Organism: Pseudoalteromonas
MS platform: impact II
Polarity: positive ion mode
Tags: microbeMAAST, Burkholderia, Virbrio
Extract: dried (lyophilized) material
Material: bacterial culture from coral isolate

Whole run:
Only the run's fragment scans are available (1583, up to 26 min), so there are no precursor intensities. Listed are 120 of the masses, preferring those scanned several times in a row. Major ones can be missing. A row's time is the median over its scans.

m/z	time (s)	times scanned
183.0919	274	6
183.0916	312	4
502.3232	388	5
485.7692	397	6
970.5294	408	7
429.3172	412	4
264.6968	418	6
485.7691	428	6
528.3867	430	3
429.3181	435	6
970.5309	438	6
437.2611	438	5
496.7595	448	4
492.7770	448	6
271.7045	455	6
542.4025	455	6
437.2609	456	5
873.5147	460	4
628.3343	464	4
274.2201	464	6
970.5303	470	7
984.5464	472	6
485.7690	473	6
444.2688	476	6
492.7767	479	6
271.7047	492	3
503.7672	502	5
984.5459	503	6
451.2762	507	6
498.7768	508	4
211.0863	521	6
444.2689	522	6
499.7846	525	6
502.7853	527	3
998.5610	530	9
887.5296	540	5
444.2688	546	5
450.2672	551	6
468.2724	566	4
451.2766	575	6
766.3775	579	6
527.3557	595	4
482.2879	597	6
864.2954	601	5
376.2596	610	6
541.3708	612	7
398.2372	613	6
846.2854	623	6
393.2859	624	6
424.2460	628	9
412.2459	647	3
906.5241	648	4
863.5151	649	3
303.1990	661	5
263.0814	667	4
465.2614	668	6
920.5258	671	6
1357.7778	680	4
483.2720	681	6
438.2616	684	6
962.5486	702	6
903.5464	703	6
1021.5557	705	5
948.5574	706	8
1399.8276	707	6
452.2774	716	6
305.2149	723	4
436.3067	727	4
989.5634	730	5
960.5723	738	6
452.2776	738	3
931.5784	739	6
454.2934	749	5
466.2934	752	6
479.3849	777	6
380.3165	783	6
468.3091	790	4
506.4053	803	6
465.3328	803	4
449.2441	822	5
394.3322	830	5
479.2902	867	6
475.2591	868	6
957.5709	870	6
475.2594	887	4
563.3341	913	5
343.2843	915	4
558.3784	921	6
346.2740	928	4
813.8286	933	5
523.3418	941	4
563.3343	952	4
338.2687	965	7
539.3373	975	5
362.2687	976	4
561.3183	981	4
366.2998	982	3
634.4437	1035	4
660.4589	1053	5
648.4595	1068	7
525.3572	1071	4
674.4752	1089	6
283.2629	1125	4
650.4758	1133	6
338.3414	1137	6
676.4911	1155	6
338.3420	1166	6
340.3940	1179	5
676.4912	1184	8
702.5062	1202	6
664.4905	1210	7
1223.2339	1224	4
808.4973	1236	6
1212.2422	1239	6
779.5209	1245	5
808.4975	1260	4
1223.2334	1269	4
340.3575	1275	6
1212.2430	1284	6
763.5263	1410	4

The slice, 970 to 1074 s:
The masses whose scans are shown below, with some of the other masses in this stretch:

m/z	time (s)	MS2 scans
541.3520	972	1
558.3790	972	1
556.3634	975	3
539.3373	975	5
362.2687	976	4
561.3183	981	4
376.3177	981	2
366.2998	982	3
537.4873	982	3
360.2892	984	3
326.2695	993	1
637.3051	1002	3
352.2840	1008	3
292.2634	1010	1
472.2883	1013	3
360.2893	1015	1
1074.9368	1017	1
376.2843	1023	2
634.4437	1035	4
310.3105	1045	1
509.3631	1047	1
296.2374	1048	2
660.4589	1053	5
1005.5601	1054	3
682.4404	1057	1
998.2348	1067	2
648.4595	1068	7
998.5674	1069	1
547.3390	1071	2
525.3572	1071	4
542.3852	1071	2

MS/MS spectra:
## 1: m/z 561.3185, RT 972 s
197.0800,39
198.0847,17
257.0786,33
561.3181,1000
Ion C33H46NaO6+, likely [M+Na]+ of C33H46O6; structure open. Another ion of the same compound would help confirm this. Estimated probability 0.81.
Annotated peaks:
197.0800 C10H13O4+
257.0786 C13H14NaO4+
561.3181 C33H46NaO6+ precursor

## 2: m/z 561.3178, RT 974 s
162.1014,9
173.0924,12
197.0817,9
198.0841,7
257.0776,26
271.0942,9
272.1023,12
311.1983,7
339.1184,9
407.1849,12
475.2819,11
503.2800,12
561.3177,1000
Ion C33H46NaO6+, likely [M+Na]+ of C33H46O6; structure open. Another ion of the same compound would help confirm this. Estimated probability 0.81.
Annotated peaks:
197.0817 C10H13O4+
257.0776 C13H14NaO4+
271.0942 C14H16NaO4+
272.1023 C14H17NaO4+•
311.1983 C19H28NaO2+
407.1849 C25H27O5+
475.2819 C29H40NaO4+
561.3177 C33H46NaO6+ precursor

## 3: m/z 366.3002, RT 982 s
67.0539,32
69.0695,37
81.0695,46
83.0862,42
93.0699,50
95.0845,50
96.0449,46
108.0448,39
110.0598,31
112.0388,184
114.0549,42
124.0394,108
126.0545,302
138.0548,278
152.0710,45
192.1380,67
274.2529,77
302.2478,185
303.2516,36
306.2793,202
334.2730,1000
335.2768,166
Ion C22H40NO3+, likely [M+H]+ of C22H39NO3; structure open. Estimated probability 0.97.
Annotated peaks:
81.0695 C6H9+
83.0862 C6H11+
93.0699 C7H9+
95.0845 C7H11+
96.0449 C5H6NO+
112.0388 C5H6NO2+
114.0549 C5H8NO2+
124.0394 C6H6NO2+
126.0545 C6H8NO2+
138.0548 C7H8NO2+
152.0710 C8H10NO2+
192.1380 C12H18NO+
274.2529 C19H32N+
302.2478 C20H32NO+
306.2793 C20H36NO+
334.2730 C21H36NO2+

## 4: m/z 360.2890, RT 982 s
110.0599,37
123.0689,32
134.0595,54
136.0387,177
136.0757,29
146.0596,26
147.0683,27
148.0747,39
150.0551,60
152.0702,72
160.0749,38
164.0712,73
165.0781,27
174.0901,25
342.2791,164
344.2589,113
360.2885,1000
The ion is C23H38NO2+. Estimated probability 0.98.
Annotated peaks:
110.0599 C6H8NO+
134.0595 C8H8NO+
136.0387 C7H6NO2+
136.0757 C8H10NO+
146.0596 C9H8NO+
147.0683 C9H9NO+•
148.0747 C9H10NO+
150.0551 C8H8NO2+
152.0702 C8H10NO2+
160.0749 C10H10NO+
164.0712 C9H10NO2+
165.0781 C9H11NO2+•
342.2791 C23H36NO+
344.2589 C22H34NO2+
360.2885 C23H38NO2+ precursor

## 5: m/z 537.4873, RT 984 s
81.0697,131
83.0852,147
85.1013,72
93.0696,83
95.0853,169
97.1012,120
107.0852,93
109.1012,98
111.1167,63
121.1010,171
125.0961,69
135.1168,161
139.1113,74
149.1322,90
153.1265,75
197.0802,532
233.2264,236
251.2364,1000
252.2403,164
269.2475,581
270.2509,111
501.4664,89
The ion is C34H65O4+. Estimated probability 1.00.
Annotated peaks:
81.0697 C6H9+
83.0852 C6H11+
85.1013 C6H13+
93.0696 C7H9+
95.0853 C7H11+
97.1012 C7H13+
107.0852 C8H11+
109.1012 C8H13+
111.1167 C8H15+
121.1010 C9H13+
125.0961 C8H13O+
135.1168 C10H15+
139.1113 C9H15O+
149.1322 C11H17+
153.1265 C10H17O+
233.2264 C17H29+
251.2364 C17H31O+
269.2475 C17H33O2+
501.4664 C34H61O2+

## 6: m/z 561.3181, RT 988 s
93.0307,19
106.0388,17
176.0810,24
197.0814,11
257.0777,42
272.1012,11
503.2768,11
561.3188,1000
Formula candidates: C33H46NaO6+ 0.17.

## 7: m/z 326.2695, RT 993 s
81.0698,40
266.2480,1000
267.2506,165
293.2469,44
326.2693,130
Ion formula probably C19H36NO3+. Estimated probability 0.68.
Annotated peaks:
266.2480 C17H32NO+
326.2693 C19H36NO3+ precursor

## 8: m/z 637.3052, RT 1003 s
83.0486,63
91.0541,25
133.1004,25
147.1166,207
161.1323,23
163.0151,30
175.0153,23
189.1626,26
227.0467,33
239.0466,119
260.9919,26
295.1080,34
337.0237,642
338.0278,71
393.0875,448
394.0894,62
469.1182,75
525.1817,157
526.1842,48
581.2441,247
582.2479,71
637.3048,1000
Ion formula probably C33H51O8P2+. Estimated probability 0.58.
Ranked candidates for C33H50O8P2 [M+H]+:
CC(C)(C)c1ccc(OP2(=O)OCC3(CO2)COP(=O)(Oc2ccc(C(C)(C)C)cc2C(C)(C)C)OC3)c(C(C)(C)C)c1 (0.47)
none of these (0.53)
Annotated peaks:
83.0486 C5H7O+
147.1166 C11H15+
163.0151 C5H8O4P+
227.0467 C10H12O4P+
239.0466 C11H12O4P+
295.1080 C8H25O7P2+
337.0237 C11H15O8P2+
393.0875 C15H23O8P2+
469.1182 C21H27O8P2+
525.1817 C25H35O8P2+
581.2441 C29H43O8P2+
637.3048 C33H51O8P2+ precursor

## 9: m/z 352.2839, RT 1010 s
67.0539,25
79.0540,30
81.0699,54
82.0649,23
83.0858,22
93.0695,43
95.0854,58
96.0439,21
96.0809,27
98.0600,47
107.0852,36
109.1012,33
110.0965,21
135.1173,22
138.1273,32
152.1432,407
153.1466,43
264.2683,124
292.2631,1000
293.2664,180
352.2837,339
The ion is C21H38NO3+. Estimated probability 1.00.
Annotated peaks:
81.0699 C6H9+
93.0695 C7H9+
95.0854 C7H11+
98.0600 C5H8NO+
152.1432 C10H18N+
264.2683 C18H34N+
292.2631 C19H34NO+
352.2837 C21H38NO3+ precursor

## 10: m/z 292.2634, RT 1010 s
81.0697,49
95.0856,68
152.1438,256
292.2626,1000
Ion C19H34NO+, likely [M+H]+ of C19H33NO; structure open. Estimated probability 0.90.
Ranked candidates for C19H33NO [M+H]+:
CC(C)C1CCC(=O)C(CN2CCCC3CCCCC32)C1 (0.14)
CCCC1CCC(=O)C(CN2CCCC3CCCCC32)C1 (0.06)
CC(C)C1CCC(=O)C(CN2CCC3(CCCC3)CC2)C1 (0.05)
CC(C)C1CCC(=O)C(CN2CCCC2C2CCCC2)C1 (0.04)
CC(C)C1CCC(=O)C(CN2CCC3CCCCC3C2)C1 (0.03)
none of these (0.68)
Annotated peaks:
81.0697 C6H9+
95.0856 C7H11+
152.1438 C10H18N+
292.2626 C19H34NO+ precursor

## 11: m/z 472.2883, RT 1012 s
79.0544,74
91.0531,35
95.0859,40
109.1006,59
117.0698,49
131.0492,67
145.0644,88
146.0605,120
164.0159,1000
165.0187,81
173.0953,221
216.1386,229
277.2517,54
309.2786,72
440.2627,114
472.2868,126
Losses from the precursor: CH4O to 440.2627. Fragments with one fitting formula: 109.1006 C8H13+, 79.0544 C6H7+. Formula candidates: C22H43NNaO8+ 0.32.

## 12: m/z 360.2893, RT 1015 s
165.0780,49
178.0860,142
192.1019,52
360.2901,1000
Ion C23H38NO2+, likely [M+H]+ of C23H37NO2; structure open. Estimated probability 0.74.
Ranked candidates for C23H37NO2 [M+H]+:
ethyl 4-[[(E)-tetradec-4-enyl]amino]benzoate, CCCCCCCCCC=CCCCNc1ccc(C(=O)OCC)cc1 (0.07)
Cc1cc(C2CCCCC(C(C)C)CCC(C)(C)C2)nc(C)c1C(=O)O (0.06)
2-[4-(tetradec-4-enylamino)phenyl]propanoic acid, CCCCCCCCCC=CCCCNc1ccc(C(C)C(=O)O)cc1 (0.03)
none of these (0.84)
Annotated peaks:
165.0780 C9H11NO2+•
178.0860 C10H12NO2+
192.1019 C11H14NO2+
360.2901 C23H38NO2+ precursor

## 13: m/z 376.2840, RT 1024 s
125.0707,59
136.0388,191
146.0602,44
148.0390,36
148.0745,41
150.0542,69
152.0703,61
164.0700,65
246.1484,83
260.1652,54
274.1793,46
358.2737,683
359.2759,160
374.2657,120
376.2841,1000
The ion is C23H38NO3+. Estimated probability 1.00. Likely class: Benzene and substituted derivatives.
Annotated peaks:
136.0388 C7H6NO2+
146.0602 C9H8NO+
148.0390 C8H6NO2+
150.0542 C8H8NO2+
152.0703 C8H10NO2+
164.0700 C9H10NO2+
246.1484 C15H20NO2+
260.1652 C16H22NO2+
274.1793 C17H24NO2+
358.2737 C23H36NO2+
376.2841 C23H38NO3+ precursor

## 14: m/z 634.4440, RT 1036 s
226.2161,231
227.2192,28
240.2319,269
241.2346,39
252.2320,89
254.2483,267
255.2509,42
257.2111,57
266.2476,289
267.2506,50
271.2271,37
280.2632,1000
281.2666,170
The ion is C33H65NO8P+. Estimated probability 0.96. Likely class: Glycerophospholipids.
Annotated peaks:
226.2161 C14H28NO+
240.2319 C15H30NO+
252.2320 C16H30NO+
254.2483 C16H32NO+
257.2111 C15H29O3+
266.2476 C17H32NO+
280.2632 C18H34NO+

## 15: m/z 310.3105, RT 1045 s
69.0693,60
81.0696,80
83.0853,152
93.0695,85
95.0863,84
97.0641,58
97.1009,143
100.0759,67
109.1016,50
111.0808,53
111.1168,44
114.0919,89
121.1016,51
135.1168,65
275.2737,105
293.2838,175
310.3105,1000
Likely the lipid FA 20:1 amide (C20H39NO, [M+H]+). Estimated probability 0.89.
Annotated peaks:
69.0693 C5H9+
81.0696 C6H9+
83.0853 C6H11+
93.0695 C7H9+
95.0863 C7H11+
97.0641 C6H9O+
97.1009 C7H13+
100.0759 C5H10NO+
109.1016 C8H13+
111.0808 C7H11O+
111.1168 C8H15+
114.0919 C6H12NO+
121.1016 C9H13+
135.1168 C10H15+
275.2737 C20H35+
293.2838 C20H37O+
310.3105 C20H40NO+ precursor

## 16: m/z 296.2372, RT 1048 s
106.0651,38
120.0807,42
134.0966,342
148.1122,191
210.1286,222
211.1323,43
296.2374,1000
Ion C21H30N+, likely [M+H]+ of C21H29N; structure open. Estimated probability 0.97.
Annotated peaks:
106.0651 C7H8N+
120.0807 C8H10N+
134.0966 C9H12N+
148.1122 C10H14N+
210.1286 C15H16N+
296.2374 C21H30N+ precursor

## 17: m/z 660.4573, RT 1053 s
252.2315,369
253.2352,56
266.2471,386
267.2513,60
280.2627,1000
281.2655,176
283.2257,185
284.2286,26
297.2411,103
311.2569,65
The ion is C35H67NO8P+. Estimated probability 0.99. Likely class: Glycerophospholipids.
Annotated peaks:
252.2315 C16H30NO+
266.2471 C17H32NO+
280.2627 C18H34NO+
283.2257 C17H31O3+
311.2569 C19H35O3+

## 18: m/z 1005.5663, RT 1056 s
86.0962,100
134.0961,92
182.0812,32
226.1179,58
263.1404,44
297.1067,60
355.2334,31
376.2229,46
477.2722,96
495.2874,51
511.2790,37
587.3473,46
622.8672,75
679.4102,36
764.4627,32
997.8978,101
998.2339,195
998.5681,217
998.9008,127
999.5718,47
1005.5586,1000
Fragments with one fitting formula: 134.0961 C9H12N+, 86.0962 C5H12N+.

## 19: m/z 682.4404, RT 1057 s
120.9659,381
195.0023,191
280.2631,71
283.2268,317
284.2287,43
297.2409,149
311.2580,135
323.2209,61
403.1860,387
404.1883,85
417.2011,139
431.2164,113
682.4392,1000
Likely the lipid PE 30:2 (C35H66NO8P, [M+Na]+). Estimated probability 0.70.
Annotated peaks:
195.0023 C3H9NaO6P+
280.2631 C18H34NO+
283.2268 C17H31O3+
297.2409 C16H34NaO3+
311.2580 C19H35O3+
323.2209 C19H31O4+
403.1860 C17H33NaO7P+
417.2011 C18H35NaO7P+
431.2164 C19H37NaO7P+
682.4392 C35H66NNaO8P+ precursor

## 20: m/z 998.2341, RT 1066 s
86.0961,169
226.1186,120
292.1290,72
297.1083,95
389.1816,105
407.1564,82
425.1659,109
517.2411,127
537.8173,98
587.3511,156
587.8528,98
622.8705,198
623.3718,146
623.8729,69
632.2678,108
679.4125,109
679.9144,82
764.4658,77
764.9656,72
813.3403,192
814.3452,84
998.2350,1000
Fragments with one fitting formula: 86.0961 C5H12N+.

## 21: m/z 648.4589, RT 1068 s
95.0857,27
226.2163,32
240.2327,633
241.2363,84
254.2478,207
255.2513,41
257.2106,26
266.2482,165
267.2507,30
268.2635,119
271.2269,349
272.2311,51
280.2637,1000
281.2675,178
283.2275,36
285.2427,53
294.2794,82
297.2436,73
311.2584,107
Ion C34H67NO8P+, likely [M+H]+ of C34H66NO8P; structure open. Estimated probability 0.93.
Ranked candidates for C34H66NO8P [M+H]+:
CCCCCCC=CCCCCCCCC(=O)NCCOP(=O)(O)OCC(O)COC(=O)CCCCCCCCCCCC (0.18)
CCCCCCC=CCCCCCCCC(=O)OCC(O)COP(=O)(O)OCCNC(=O)CCCCCCCCCCCC (0.09)
CCCCCC=CCCCCCCCC(=O)OCC(O)COP(=O)(O)OCCNC(=O)CCCCCCCCCCCCC (0.04)
none of these (0.69)
Annotated peaks:
240.2327 C15H30NO+
254.2478 C16H32NO+
266.2482 C17H32NO+
268.2635 C17H34NO+
271.2269 C16H31O3+
280.2637 C18H34NO+
285.2427 C17H33O3+
294.2794 C19H36NO+
297.2436 C18H33O3+
311.2584 C19H35O3+

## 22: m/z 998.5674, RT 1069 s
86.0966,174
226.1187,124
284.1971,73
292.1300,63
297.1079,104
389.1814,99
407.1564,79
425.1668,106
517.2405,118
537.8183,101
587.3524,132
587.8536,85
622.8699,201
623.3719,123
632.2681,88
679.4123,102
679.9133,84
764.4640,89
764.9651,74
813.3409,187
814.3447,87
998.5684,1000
Fragments with one fitting formula: 86.0966 C5H12N+.

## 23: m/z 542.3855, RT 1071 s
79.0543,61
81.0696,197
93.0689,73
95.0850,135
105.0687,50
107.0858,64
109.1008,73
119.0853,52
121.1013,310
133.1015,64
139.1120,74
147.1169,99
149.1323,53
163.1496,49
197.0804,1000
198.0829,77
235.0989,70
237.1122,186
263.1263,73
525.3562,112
Ion C33H52NO5+, likely [M+NH4]+ of C33H48O5; structure open. Estimated probability 0.72.
Annotated peaks:
79.0543 C6H7+
81.0696 C6H9+
95.0850 C7H11+
107.0858 C8H11+
109.1008 C8H13+
119.0853 C9H11+
121.1013 C9H13+
133.1015 C10H13+
139.1120 C9H15O+
147.1169 C11H15+
149.1323 C11H17+
197.0804 C10H13O4+
237.1122 C13H17O4+
525.3562 C33H49O5+

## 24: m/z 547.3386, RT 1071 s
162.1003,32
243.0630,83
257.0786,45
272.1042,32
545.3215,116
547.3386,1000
Elutes with scan 23, and the two masses fit one molecule, C33H48O5, as [M+NH4]+ there and [M+Na]+ here. That would make the ion C33H48NaO5+.
Annotated peaks:
243.0630 C12H12NaO4+
257.0786 C13H14NaO4+
272.1042 C16H16O4+•
547.3386 C33H48NaO5+ precursor

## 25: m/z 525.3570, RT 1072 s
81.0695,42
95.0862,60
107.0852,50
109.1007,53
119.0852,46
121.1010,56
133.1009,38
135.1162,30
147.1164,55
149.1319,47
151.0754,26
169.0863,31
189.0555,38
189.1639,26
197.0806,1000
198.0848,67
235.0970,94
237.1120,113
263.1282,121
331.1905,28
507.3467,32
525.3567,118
Appears at about the same time as scan 23, and the two masses fit one molecule, C33H48O5, as [M+NH4]+ there and [M+H]+ here. That would make the ion C33H49O5+.
Annotated peaks:
81.0695 C6H9+
95.0862 C7H11+
107.0852 C8H11+
109.1007 C8H13+
119.0852 C9H11+
121.1010 C9H13+
147.1164 C11H15+
149.1319 C11H17+
197.0806 C10H13O4+
235.0970 C13H15O4+
237.1120 C13H17O4+
263.1282 C15H19O4+
525.3567 C33H49O5+ precursor

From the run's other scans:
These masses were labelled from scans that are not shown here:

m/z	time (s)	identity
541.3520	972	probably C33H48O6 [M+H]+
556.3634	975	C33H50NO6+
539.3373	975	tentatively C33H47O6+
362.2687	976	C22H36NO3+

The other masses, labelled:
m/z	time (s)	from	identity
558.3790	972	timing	probably [M+NH4]+ of the molecule that gives 541.3520 (C33H48O6)
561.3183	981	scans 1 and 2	probably C33H46O6 [M+Na]+
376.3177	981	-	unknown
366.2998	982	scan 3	probably C22H39NO3 [M+H]+
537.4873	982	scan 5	C34H65O4+
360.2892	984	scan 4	C23H38NO2+
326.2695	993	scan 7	tentatively C19H36NO3+
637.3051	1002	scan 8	tentatively C33H51O8P2+
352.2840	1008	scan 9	C21H38NO3+
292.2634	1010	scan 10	probably C19H33NO [M+H]+
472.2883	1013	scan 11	unknown
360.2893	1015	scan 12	probably C23H37NO2 [M+H]+
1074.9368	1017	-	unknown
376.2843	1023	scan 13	C23H38NO3+
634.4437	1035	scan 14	C33H65NO8P+
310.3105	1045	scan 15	likely FA 20:1 amide, C20H39NO [M+H]+, usually a lab contaminant
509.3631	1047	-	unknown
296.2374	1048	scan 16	probably C21H29N [M+H]+
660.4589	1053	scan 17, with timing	probably [M+H]+ of the molecule that gives 682.4404 (likely PE 30:2)
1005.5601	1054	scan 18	unknown
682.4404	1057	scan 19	likely PE 30:2, C35H66NO8P [M+Na]+
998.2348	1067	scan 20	unknown
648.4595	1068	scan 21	probably C34H66NO8P [M+H]+
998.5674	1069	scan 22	unknown
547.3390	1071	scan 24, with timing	probably [M+Na]+ of the molecule that gives 542.3852 (C33H48O5)
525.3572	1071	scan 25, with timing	probably [M+H]+ of the molecule that gives 542.3852 (C33H48O5)
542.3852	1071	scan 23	probably C33H48O5 [M+NH4]+

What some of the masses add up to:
- At 972 s, 2 masses probably come from one molecule, C33H48O6: 541.3520 [M+H]+ and 558.3790 [M+NH4]+.
- At 1057 s, 2 masses probably come from one molecule, likely PE 30:2 (C35H66NO8P): 682.4404 [M+Na]+ and 660.4589 [M+H]+.
- At 1071 s, 3 masses probably come from one molecule, C33H48O5: 542.3852 [M+NH4]+, 525.3572 [M+H]+ and 547.3390 [M+Na]+.